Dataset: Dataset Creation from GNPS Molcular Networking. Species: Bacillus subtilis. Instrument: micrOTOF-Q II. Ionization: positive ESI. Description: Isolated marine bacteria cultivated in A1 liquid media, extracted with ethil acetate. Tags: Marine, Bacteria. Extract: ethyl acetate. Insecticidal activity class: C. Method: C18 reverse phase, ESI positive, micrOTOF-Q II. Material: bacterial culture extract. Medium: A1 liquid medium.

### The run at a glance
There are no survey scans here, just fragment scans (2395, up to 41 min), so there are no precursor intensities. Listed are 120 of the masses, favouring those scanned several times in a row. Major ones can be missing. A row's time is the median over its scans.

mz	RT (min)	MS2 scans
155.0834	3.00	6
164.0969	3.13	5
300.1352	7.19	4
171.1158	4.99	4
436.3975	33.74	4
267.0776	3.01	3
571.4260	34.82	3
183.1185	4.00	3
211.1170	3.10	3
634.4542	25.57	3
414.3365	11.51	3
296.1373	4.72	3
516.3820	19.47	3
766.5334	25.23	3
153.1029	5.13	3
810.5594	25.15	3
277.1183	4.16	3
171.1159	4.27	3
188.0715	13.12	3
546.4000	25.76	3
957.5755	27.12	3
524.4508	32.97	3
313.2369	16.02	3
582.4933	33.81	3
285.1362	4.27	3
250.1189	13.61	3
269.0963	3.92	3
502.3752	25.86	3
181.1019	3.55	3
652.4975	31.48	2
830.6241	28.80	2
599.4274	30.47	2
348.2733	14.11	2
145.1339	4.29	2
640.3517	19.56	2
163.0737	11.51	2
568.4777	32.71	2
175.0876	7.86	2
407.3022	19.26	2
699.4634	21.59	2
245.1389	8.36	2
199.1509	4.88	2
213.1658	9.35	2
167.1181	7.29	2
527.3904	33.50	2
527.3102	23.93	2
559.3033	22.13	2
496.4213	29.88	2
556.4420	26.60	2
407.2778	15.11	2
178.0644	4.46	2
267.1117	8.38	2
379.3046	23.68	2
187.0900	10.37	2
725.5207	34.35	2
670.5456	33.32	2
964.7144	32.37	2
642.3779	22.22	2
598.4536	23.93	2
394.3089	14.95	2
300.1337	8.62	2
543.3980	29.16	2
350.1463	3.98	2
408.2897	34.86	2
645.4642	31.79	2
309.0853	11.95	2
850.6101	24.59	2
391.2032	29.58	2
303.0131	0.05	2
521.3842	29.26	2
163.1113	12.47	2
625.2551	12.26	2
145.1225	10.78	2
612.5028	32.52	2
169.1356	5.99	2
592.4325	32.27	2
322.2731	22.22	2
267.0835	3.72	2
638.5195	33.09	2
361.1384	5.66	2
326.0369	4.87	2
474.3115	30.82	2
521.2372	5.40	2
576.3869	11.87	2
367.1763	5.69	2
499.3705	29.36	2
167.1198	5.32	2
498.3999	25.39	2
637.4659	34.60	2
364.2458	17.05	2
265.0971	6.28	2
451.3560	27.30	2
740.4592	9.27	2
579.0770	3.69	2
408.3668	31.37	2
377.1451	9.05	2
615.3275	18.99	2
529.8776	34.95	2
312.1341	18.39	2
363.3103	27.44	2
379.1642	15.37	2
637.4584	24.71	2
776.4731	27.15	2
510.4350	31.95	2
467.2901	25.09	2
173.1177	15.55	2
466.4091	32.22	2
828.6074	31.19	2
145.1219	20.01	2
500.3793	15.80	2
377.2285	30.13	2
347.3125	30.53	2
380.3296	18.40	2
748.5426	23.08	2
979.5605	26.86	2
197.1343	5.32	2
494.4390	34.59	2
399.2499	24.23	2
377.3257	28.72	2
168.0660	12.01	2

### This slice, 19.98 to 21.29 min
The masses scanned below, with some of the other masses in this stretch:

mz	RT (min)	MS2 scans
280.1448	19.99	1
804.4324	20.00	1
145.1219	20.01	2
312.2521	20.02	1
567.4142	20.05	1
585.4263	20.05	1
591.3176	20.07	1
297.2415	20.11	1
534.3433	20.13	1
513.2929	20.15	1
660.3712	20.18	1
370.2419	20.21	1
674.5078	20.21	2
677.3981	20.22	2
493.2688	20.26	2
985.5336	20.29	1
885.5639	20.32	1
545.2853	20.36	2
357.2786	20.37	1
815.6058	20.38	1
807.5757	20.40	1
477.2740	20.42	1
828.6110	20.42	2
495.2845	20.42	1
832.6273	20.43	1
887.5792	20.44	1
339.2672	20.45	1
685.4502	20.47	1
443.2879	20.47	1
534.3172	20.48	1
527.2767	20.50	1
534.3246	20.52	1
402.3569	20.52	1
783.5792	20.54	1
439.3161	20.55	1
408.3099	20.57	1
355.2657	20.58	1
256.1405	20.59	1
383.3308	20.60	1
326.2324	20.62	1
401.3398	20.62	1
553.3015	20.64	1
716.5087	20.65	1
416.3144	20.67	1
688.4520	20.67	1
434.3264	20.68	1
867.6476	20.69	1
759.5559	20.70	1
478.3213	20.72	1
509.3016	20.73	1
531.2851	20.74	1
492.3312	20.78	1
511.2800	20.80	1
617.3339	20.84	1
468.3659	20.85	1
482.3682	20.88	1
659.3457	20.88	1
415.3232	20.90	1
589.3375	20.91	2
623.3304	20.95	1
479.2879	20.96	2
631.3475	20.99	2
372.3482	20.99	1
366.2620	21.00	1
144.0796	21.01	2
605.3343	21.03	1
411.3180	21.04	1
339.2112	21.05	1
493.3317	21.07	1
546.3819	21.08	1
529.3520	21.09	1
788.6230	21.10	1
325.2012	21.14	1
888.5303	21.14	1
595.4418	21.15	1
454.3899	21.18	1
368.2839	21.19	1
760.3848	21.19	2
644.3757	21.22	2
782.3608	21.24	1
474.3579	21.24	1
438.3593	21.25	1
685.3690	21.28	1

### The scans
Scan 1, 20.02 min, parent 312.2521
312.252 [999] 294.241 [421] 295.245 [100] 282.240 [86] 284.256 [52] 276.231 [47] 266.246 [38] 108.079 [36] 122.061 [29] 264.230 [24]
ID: Ion formula probably C18H34NO3+.
Assigned peaks: m/z 108.079 C7H10N+; m/z 122.061 C7H8NO+; m/z 264.230 C17H30NO+ (CH4O2 lost); m/z 266.246 C17H32NO+ (CH2O2 lost); m/z 276.231 C18H30NO+ (2 H2O lost); m/z 282.240 C17H32NO2+ (CH2O lost); m/z 284.256 C17H34NO2+ (CO lost); m/z 294.241 C18H32NO2+ (H2O lost); m/z 312.252 C18H34NO3+ precursor

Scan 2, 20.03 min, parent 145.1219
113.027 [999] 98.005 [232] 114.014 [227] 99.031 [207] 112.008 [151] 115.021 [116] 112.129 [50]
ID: Ion C8H17O2+, likely [M+H]+ of C8H16O2; structure open. Some main peaks are unassigned, so the spectrum may be mixed.

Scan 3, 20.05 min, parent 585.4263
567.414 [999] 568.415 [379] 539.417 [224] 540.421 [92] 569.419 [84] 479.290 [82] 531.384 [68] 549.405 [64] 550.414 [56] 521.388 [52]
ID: Mass differences fit H2O to 567.414, CH2O2 to 539.417. Formula candidates: C35H57N2O5+, score 0.47.

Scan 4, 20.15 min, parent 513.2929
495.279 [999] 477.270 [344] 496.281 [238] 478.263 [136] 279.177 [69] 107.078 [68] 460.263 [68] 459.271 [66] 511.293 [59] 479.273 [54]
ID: Mass differences fit H2O to 495.279, 2 H2O to 477.270.

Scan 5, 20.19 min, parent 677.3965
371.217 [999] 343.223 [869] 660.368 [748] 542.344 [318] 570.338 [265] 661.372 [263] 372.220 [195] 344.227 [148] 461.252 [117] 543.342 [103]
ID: Mass differences fit NH3 to 660.368. Formula candidates: C31H57N4O12+, score 0.29; C43H53N2O5+, score 0.18; C36H57N2O10+, score 0.11.

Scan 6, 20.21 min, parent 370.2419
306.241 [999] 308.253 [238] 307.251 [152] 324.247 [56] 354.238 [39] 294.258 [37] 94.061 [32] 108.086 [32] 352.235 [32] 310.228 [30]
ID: Formula candidates: C20H36NO3S+, score 0.52. The first would be C20H35NO3S as [M+H]+.

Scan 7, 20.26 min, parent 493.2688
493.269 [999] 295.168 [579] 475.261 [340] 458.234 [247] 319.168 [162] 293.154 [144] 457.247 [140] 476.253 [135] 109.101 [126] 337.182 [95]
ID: Mass differences fit 2 H2O to 457.247. Formula candidates: C29H37N2O5+, score 0.63. The first would be C29H36N2O5 as [M+H]+. Assuming C29H37N2O5+: fragment formulas: 475.261 C29H35N2O4+, 458.234 C29H32NO4+, 457.247 C29H33N2O3+, 337.182 C22H25O3+, 319.168 C22H23O2+, 295.168 C20H23O2+, 293.154 C20H21O2+, 109.101 C8H13+.

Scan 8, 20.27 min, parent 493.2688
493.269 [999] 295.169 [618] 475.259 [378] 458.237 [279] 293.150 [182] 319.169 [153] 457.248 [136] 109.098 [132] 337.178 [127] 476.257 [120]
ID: Mass differences fit H2O to 475.259, 2 H2O to 457.248.

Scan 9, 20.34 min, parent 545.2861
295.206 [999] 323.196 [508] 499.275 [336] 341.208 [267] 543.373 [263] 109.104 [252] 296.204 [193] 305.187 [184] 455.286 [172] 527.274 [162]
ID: Mass differences fit H2O to 527.274, CH2O2 to 499.275. Formula candidates: C29H41N2O8+, score 0.19.

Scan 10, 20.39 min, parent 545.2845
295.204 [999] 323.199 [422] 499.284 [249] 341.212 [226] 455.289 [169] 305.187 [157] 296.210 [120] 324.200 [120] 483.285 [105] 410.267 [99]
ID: Formula candidates: C25H47NaO9P+, score 0.18.

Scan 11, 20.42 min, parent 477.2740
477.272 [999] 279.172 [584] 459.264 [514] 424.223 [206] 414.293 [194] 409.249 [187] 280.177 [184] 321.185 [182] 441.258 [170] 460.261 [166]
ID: Ion formula probably C29H37N2O4+. Another ion of the same compound would help confirm this.
Assigned peaks: m/z 321.185 C22H25O2+; m/z 409.249 C25H33N2O3+ (C4H4O lost); m/z 424.223 C29H30NO2+ (2 H2O + NH3 lost); m/z 459.264 C29H35N2O3+ (H2O lost); m/z 477.272 C29H37N2O4+ precursor

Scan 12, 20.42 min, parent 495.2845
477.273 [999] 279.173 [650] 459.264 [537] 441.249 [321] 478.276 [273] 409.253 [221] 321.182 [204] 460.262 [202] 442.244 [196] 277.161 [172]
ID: Composition C29H39N2O5+; not identified further.
Assigned peaks: m/z 279.173 C20H23O+; m/z 459.264 C29H35N2O3+ (2 H2O lost); m/z 477.273 C29H37N2O4+ (H2O lost)

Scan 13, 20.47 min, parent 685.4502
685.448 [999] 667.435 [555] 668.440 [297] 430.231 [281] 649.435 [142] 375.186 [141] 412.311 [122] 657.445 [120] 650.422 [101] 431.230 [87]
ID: Mass differences fit H2O to 667.435.

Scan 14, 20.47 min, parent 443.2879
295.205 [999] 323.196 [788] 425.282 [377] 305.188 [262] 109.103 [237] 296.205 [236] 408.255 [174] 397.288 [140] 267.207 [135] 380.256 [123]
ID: No confident match or formula.

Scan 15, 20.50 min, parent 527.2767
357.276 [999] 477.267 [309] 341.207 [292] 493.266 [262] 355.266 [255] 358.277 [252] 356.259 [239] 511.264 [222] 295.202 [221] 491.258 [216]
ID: Not annotated.

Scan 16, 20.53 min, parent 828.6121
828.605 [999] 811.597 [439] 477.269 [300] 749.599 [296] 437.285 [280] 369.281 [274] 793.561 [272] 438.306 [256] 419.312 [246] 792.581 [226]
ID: Mass differences fit 2 H2O to 792.581.

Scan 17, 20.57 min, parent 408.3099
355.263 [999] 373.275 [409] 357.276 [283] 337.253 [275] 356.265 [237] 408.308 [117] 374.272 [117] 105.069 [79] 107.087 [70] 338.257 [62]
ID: Ion C24H42NO4+, likely [M+NH4]+ of C24H38O4; structure open. Likely class: Steroids and steroid derivatives.
Assigned peaks: m/z 105.069 C8H9+; m/z 337.253 C24H33O+; m/z 355.263 C24H35O2+ (2 H2O + NH3 lost); m/z 373.275 C24H37O3+ (H2O + NH3 lost); m/z 408.308 C24H42NO4+ precursor

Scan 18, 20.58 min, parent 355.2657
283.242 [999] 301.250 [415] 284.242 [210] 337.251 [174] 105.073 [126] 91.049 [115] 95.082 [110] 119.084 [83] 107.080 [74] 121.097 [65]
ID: Ion formula probably C24H35O2+. May be an in-source fragment.
Assigned peaks: m/z 119.084 C9H11+; m/z 283.242 C21H31+ (C3H4O2 lost); m/z 301.250 C21H33O+ (C3H2O lost); m/z 337.251 C24H33O+ (H2O lost)

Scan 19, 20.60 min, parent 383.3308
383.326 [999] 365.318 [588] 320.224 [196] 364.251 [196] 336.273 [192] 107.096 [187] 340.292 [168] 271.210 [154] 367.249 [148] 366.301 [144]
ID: Ion formula probably C27H43O+. Another ion of the same compound would help confirm this.

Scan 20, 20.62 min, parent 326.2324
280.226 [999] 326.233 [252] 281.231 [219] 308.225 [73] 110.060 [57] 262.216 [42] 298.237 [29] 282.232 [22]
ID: Composition C18H32NO4+; not identified further.
Assigned peaks: m/z 110.060 C6H8NO+; m/z 262.216 C17H28NO+ (CH2O2 + H2O lost); m/z 280.226 C17H30NO2+ (CH2O2 lost); m/z 326.233 C18H32NO4+ precursor

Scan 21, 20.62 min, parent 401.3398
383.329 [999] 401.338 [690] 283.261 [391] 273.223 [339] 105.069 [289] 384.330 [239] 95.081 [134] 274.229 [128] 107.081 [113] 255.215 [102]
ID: Ion formula probably C27H45O2+.
Assigned peaks: m/z 105.069 C8H9+; m/z 273.223 C19H29O+; m/z 283.261 C18H35O2+; m/z 383.329 C27H43O+ (H2O lost); m/z 401.338 C27H45O2+ precursor
Ranked candidates for C27H44O2 [M+H]+: alfacalcidol, C=C1C(=CC=C2CCCC3(C)C2CCC3C(C)CCCC(C)C)CC(O)CC1O, p=24%; Cholesta-5,7-diene-1,3-diol, CC(C)CCCC(C)C1CCC2C3=CC=C4CC(O)CC(O)C4(C)C3CCC21C, p=4%; cholesta-5,7-dien-3beta,25-diol, CC(CCCC(C)(C)O)C1CCC2C3=CC=C4CC(O)CCC4(C)C3CCC21C, p=4%; other, p=68%

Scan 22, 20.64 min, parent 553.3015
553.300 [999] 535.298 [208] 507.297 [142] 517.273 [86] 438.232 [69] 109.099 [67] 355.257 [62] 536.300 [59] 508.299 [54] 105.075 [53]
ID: Mass differences fit 2 H2O to 517.273, CH2O2 to 507.297.

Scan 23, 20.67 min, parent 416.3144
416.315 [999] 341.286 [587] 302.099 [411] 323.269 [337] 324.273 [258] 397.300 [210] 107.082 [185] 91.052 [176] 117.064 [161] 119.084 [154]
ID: Ion formula probably C26H42NO3+.

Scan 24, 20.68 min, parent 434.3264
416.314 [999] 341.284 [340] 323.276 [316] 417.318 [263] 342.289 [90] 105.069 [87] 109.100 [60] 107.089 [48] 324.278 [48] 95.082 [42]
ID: Glycolithocholic acid, CC(CCC(=O)NCC(=O)O)C1CCC2C3CCC4CC(O)CCC4(C)C3CCC12C or a close isomer (C26H43NO4, [M+H]+). Likely class: Steroids and steroid derivatives.
Assigned peaks: m/z 105.069 C8H9+; m/z 109.100 C8H13+; m/z 341.284 C24H37O+ (C2H7NO3 lost); m/z 416.314 C26H42NO3+ (H2O lost)
Ranked candidates for C26H43NO4 [M+H]+: Glycolithocholic acid, CC(CCC(=O)NCC(=O)O)C1CCC2C3CCC4CC(O)CCC4(C)C3CCC12C, p=44%; other, p=56%

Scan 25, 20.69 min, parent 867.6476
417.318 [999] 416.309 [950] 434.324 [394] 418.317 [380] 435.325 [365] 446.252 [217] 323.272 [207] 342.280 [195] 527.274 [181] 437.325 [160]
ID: Appears at about the same time as scan 24, and together they fit one molecule, C26H43NO4, as [M+H]+ there and [2M+H]+ here. That would make the ion C52H87N2O8+.
Assigned peaks: m/z 323.272 C24H35+; m/z 342.280 C23H36NO+; m/z 434.324 C26H44NO4+; m/z 435.325 C30H43O2+; m/z 446.252 C25H36NO6+; m/z 527.274 C29H39N2O7+

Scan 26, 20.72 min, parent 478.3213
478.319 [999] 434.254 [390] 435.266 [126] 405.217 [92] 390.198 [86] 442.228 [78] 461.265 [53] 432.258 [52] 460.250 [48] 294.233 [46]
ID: Ion formula probably C33H40N3+.
Assigned peaks: m/z 434.254 C30H32N3+ (C3H8 lost); m/z 478.319 C33H40N3+ precursor
Ranked candidates: CCN=C1C=CC(=C(c2ccc(N(CC)CC)cc2)c2ccc(N(CC)CC)cc2)c2ccccc21 as [M+H]+, p=38%; cascade blue, CCNc1cc(C(=C2C=CC(=[N+](CC)CC)C=C2)c2ccc(N(CC)CC)cc2)cc2ccccc12 as [M]+, p=17%; CCN=C1C=CC(=C(c2ccc(N(CC)CC)cc2)c2cccc(N(CC)CC)c2)c2ccccc21 as [M+H]+, p=3%; other, p=42%

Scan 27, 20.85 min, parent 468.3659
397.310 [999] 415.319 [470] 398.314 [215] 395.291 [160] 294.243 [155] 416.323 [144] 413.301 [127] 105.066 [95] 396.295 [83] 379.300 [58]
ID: [M+NH4]+ of C27H46O5; a weak lead is trihydroxycholestanoic acid, CC(CCCC(C)C1CCC2C3C(O)CC4CC(O)CCC4(C)C3CC(O)C12C)C(=O)O or something close to it. Likely class: Steroids and steroid derivatives.
Assigned peaks: m/z 294.243 C18H32NO2+; m/z 379.300 C27H39O+; m/z 397.310 C27H41O2+; m/z 415.319 C27H43O3+ (2 H2O + NH3 lost)

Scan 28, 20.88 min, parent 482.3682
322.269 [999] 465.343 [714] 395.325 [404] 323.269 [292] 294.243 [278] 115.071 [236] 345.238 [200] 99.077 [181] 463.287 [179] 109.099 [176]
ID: No confident match or formula.

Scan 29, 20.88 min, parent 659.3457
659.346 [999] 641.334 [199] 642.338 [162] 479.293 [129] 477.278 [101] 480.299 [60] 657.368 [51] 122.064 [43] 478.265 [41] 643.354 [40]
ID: Formula only (level 4): C41H49F2O3P, [M+H]+.

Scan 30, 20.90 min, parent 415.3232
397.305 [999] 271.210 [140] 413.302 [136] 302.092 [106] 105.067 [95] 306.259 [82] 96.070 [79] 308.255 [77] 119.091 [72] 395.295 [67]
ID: Ion formula probably C27H43O3+.
Assigned peaks: m/z 397.305 C27H41O2+ (H2O lost)

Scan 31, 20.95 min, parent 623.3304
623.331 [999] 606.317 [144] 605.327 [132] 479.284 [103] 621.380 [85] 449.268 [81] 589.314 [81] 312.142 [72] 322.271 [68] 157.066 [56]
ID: No annotation.

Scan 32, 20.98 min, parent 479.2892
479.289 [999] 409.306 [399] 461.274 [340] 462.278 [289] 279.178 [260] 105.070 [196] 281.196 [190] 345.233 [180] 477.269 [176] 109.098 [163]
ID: Ion formula probably C29H39N2O4+.
Assigned peaks: m/z 105.070 C8H9+; m/z 345.233 C24H29N2+; m/z 461.274 C29H37N2O3+ (H2O lost); m/z 479.289 C29H39N2O4+ precursor
Ranked candidates for C29H38N2O4 [M+H]+: Ikarugamycin, CCC1C(C)CC2C1C=CC1C3CC=CC(=O)NCCCC4NC(=O)C(=C(O)C=CC3CC12)C4=O, p=38%; Isoikarugamycin, CCC1C(C)CC2C1C=CC1C3C=CCC(=O)NCCCC4NC(=O)C(=C(O)C=CC3CC12)C4=O, p=4%; other, p=58%

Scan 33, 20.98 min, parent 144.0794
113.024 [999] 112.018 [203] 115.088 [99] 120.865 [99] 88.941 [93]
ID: Formula candidates: C10H10N+, score 0.68.

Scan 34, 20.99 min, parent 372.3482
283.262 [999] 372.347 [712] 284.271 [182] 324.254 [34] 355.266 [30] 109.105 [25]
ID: [M]+ of C22H46NO3; probably 2-hexadecanoyloxyethyl-(2-hydroxyethyl)-dimethylazanium, CCCCCCCCCCCCCCCC(=O)OCC[N+](C)(C)CCO or a near isomer.
Assigned peaks: m/z 283.262 C18H35O2+ (C4H11NO lost); m/z 372.347 C22H46NO3+ precursor

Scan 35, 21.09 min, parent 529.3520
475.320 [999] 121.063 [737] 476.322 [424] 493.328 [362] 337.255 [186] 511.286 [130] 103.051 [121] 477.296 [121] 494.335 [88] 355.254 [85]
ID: Ion formula probably C32H49O6+.
Assigned peaks: m/z 121.063 C8H9O+; m/z 337.255 C17H37O6+; m/z 475.320 C32H43O3+ (3 H2O lost); m/z 477.296 C31H41O4+; m/z 493.328 C32H45O4+ (2 H2O lost)

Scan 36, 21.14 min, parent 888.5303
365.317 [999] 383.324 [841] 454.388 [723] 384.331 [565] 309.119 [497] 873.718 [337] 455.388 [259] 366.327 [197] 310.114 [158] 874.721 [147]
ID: Ion formula probably C45H78NO16+.
Assigned peaks: m/z 310.114 C11H20NO9+; m/z 365.317 C27H41+; m/z 454.388 C27H52NO4+; m/z 455.388 C31H51O2+

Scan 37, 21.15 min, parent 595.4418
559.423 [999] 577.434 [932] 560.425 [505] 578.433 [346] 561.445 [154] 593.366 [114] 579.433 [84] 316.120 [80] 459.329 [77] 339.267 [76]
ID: Formula candidates: C32H59N4O6+, score 0.26; C30H64N2O7P+, score 0.25.

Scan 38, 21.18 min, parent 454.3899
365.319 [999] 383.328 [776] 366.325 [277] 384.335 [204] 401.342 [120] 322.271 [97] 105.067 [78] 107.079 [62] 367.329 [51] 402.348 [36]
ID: Ion formula probably C27H52NO4+. Likely class: Steroids and steroid derivatives.
Assigned peaks: m/z 322.271 C20H36NO2+; m/z 365.319 C27H41+; m/z 383.328 C27H43O+; m/z 401.342 C27H45O2+ (2 H2O + NH3 lost)
Ranked candidates for C27H48O4 [M+NH4]+: Cholestane-3,7,12,25-tetrol, CC(CCCC(C)(C)O)C1CCC2C3C(O)CC4CC(O)CCC4(C)C3CC(O)C12C, p=8%; 5beta-Cholestane-3alpha,7alpha,12alpha,23-tetrol, CC(C)CC(O)CC(C)C1CCC2C3C(O)CC4CC(O)CCC4(C)C3CC(O)C12C, p=5%; 5beta-cholestane-3alpha,7alpha,12alpha,24-tetrol, CC(C)C(O)CCC(C)C1CCC2C3C(O)CC4CC(O)CCC4(C)C3CC(O)C12C, p=4%; 5beta-cholestane-3alpha,7alpha,12alpha,26-tetrol, CC(CO)CCCC(C)C1CCC2C3C(O)CC4CC(O)CCC4(C)C3CC(O)C12C, p=3%; other, p=80%

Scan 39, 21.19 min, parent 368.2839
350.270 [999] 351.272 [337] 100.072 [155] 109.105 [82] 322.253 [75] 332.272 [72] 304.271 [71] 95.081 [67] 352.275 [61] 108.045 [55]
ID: Mass differences fit H2O to 350.270. Formula candidates: C21H38NO4+, score 0.55. The first would be C21H37NO4 as [M+H]+. Assuming C21H38NO4+: assigned product ions: 350.270 C21H36NO3+, 108.045 C6H6NO+.

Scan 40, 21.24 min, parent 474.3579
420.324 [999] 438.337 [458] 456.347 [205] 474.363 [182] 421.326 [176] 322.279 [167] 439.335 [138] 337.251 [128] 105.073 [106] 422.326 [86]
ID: Composition C29H48NO4+; not identified further.
Assigned peaks: m/z 420.324 C29H42NO+ (3 H2O lost); m/z 438.337 C29H44NO2+ (2 H2O lost); m/z 456.347 C29H46NO3+ (H2O lost)

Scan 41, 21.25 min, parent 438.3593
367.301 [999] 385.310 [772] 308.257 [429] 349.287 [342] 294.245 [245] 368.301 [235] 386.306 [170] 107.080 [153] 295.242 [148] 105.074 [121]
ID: Ion formula probably C26H48NO4+. Likely class: Steroids and steroid derivatives.
Assigned peaks: m/z 294.245 C18H32NO2+; m/z 308.257 C19H34NO2+; m/z 349.287 C26H37+; m/z 367.301 C26H39O+; m/z 385.310 C26H41O2+ (2 H2O + NH3 lost); m/z 386.306 C25H40NO2+

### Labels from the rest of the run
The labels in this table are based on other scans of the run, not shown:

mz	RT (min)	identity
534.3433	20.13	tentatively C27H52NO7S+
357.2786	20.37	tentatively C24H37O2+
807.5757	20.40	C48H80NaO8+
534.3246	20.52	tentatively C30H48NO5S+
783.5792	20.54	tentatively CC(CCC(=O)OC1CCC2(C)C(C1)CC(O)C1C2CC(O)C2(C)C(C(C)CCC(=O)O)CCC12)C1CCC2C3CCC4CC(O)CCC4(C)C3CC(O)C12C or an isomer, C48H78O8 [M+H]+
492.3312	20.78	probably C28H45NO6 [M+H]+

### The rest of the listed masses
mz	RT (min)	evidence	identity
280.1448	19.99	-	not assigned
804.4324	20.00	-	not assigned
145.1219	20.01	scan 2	probably C8H16O2 [M+H]+ (the spectrum may be mixed)
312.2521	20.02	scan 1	tentatively C18H34NO3+
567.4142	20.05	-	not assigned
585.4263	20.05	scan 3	not assigned
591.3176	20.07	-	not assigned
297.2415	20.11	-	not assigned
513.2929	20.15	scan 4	not assigned
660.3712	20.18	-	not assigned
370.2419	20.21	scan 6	not assigned
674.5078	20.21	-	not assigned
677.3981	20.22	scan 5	not assigned
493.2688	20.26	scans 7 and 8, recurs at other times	not assigned (perhaps background, or a peak's tail)
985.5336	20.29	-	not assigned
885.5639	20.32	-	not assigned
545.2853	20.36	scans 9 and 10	not assigned
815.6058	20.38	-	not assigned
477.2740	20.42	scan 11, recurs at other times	tentatively C29H37N2O4+ (perhaps background, or a peak's tail)
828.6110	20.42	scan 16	not assigned
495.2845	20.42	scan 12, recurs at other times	C29H39N2O5+ (perhaps background, or a peak's tail)
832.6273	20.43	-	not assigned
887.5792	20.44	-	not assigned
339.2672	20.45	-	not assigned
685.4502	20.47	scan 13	not assigned
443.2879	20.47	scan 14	not assigned
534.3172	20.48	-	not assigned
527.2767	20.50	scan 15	not assigned
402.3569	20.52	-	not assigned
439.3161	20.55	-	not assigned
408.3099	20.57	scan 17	probably C24H38O4 [M+NH4]+
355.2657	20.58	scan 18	tentatively C24H35O2+
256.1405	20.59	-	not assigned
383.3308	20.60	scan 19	tentatively C27H43O+
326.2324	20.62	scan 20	C18H32NO4+
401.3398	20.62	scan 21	tentatively C27H45O2+
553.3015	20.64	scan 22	not assigned
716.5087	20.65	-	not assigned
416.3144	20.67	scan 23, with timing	probably [M+H-H2O]+ of the molecule that gives 434.3264 (Glycolithocholic acid or an isomer)
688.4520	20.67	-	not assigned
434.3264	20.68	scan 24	Glycolithocholic acid or an isomer, C26H43NO4 [M+H]+
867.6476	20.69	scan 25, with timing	probably [2M+H]+ of the molecule that gives 434.3264 (Glycolithocholic acid or an isomer)
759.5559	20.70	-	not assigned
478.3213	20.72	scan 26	tentatively C33H40N3+
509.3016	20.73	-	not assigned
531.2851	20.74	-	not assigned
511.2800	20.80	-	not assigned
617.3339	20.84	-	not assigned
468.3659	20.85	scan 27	tentatively trihydroxycholestanoic acid or an isomer, C27H46O5 [M+NH4]+
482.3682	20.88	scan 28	not assigned
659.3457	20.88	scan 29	probably C41H49F2O3P [M+H]+
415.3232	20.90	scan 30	tentatively C27H43O3+
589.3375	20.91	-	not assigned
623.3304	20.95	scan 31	not assigned
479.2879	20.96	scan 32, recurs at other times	tentatively C29H39N2O4+ (perhaps background, or a peak's tail)
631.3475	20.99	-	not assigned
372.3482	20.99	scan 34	likely 2-hexadecanoyloxyethyl-(2-hydroxyethyl)-dimethylazanium or an isomer, C22H46NO3 [M]+
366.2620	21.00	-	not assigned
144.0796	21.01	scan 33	not assigned
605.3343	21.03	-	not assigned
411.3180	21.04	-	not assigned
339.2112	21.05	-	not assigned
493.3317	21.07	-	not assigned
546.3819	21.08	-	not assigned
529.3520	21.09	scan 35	tentatively C32H49O6+
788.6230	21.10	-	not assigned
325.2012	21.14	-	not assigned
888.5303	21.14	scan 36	tentatively C45H78NO16+
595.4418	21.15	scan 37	not assigned
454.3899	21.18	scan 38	tentatively C27H52NO4+
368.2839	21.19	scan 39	not assigned
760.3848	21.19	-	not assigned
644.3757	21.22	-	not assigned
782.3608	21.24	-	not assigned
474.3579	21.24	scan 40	C29H48NO4+
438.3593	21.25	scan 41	tentatively C26H48NO4+
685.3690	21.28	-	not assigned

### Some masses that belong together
- At 20.68 min, 3 masses probably come from one molecule, Glycolithocholic acid or an isomer (C26H43NO4): 434.3264 [M+H]+, 416.3144 [M+H-H2O]+ and 867.6476 [2M+H]+.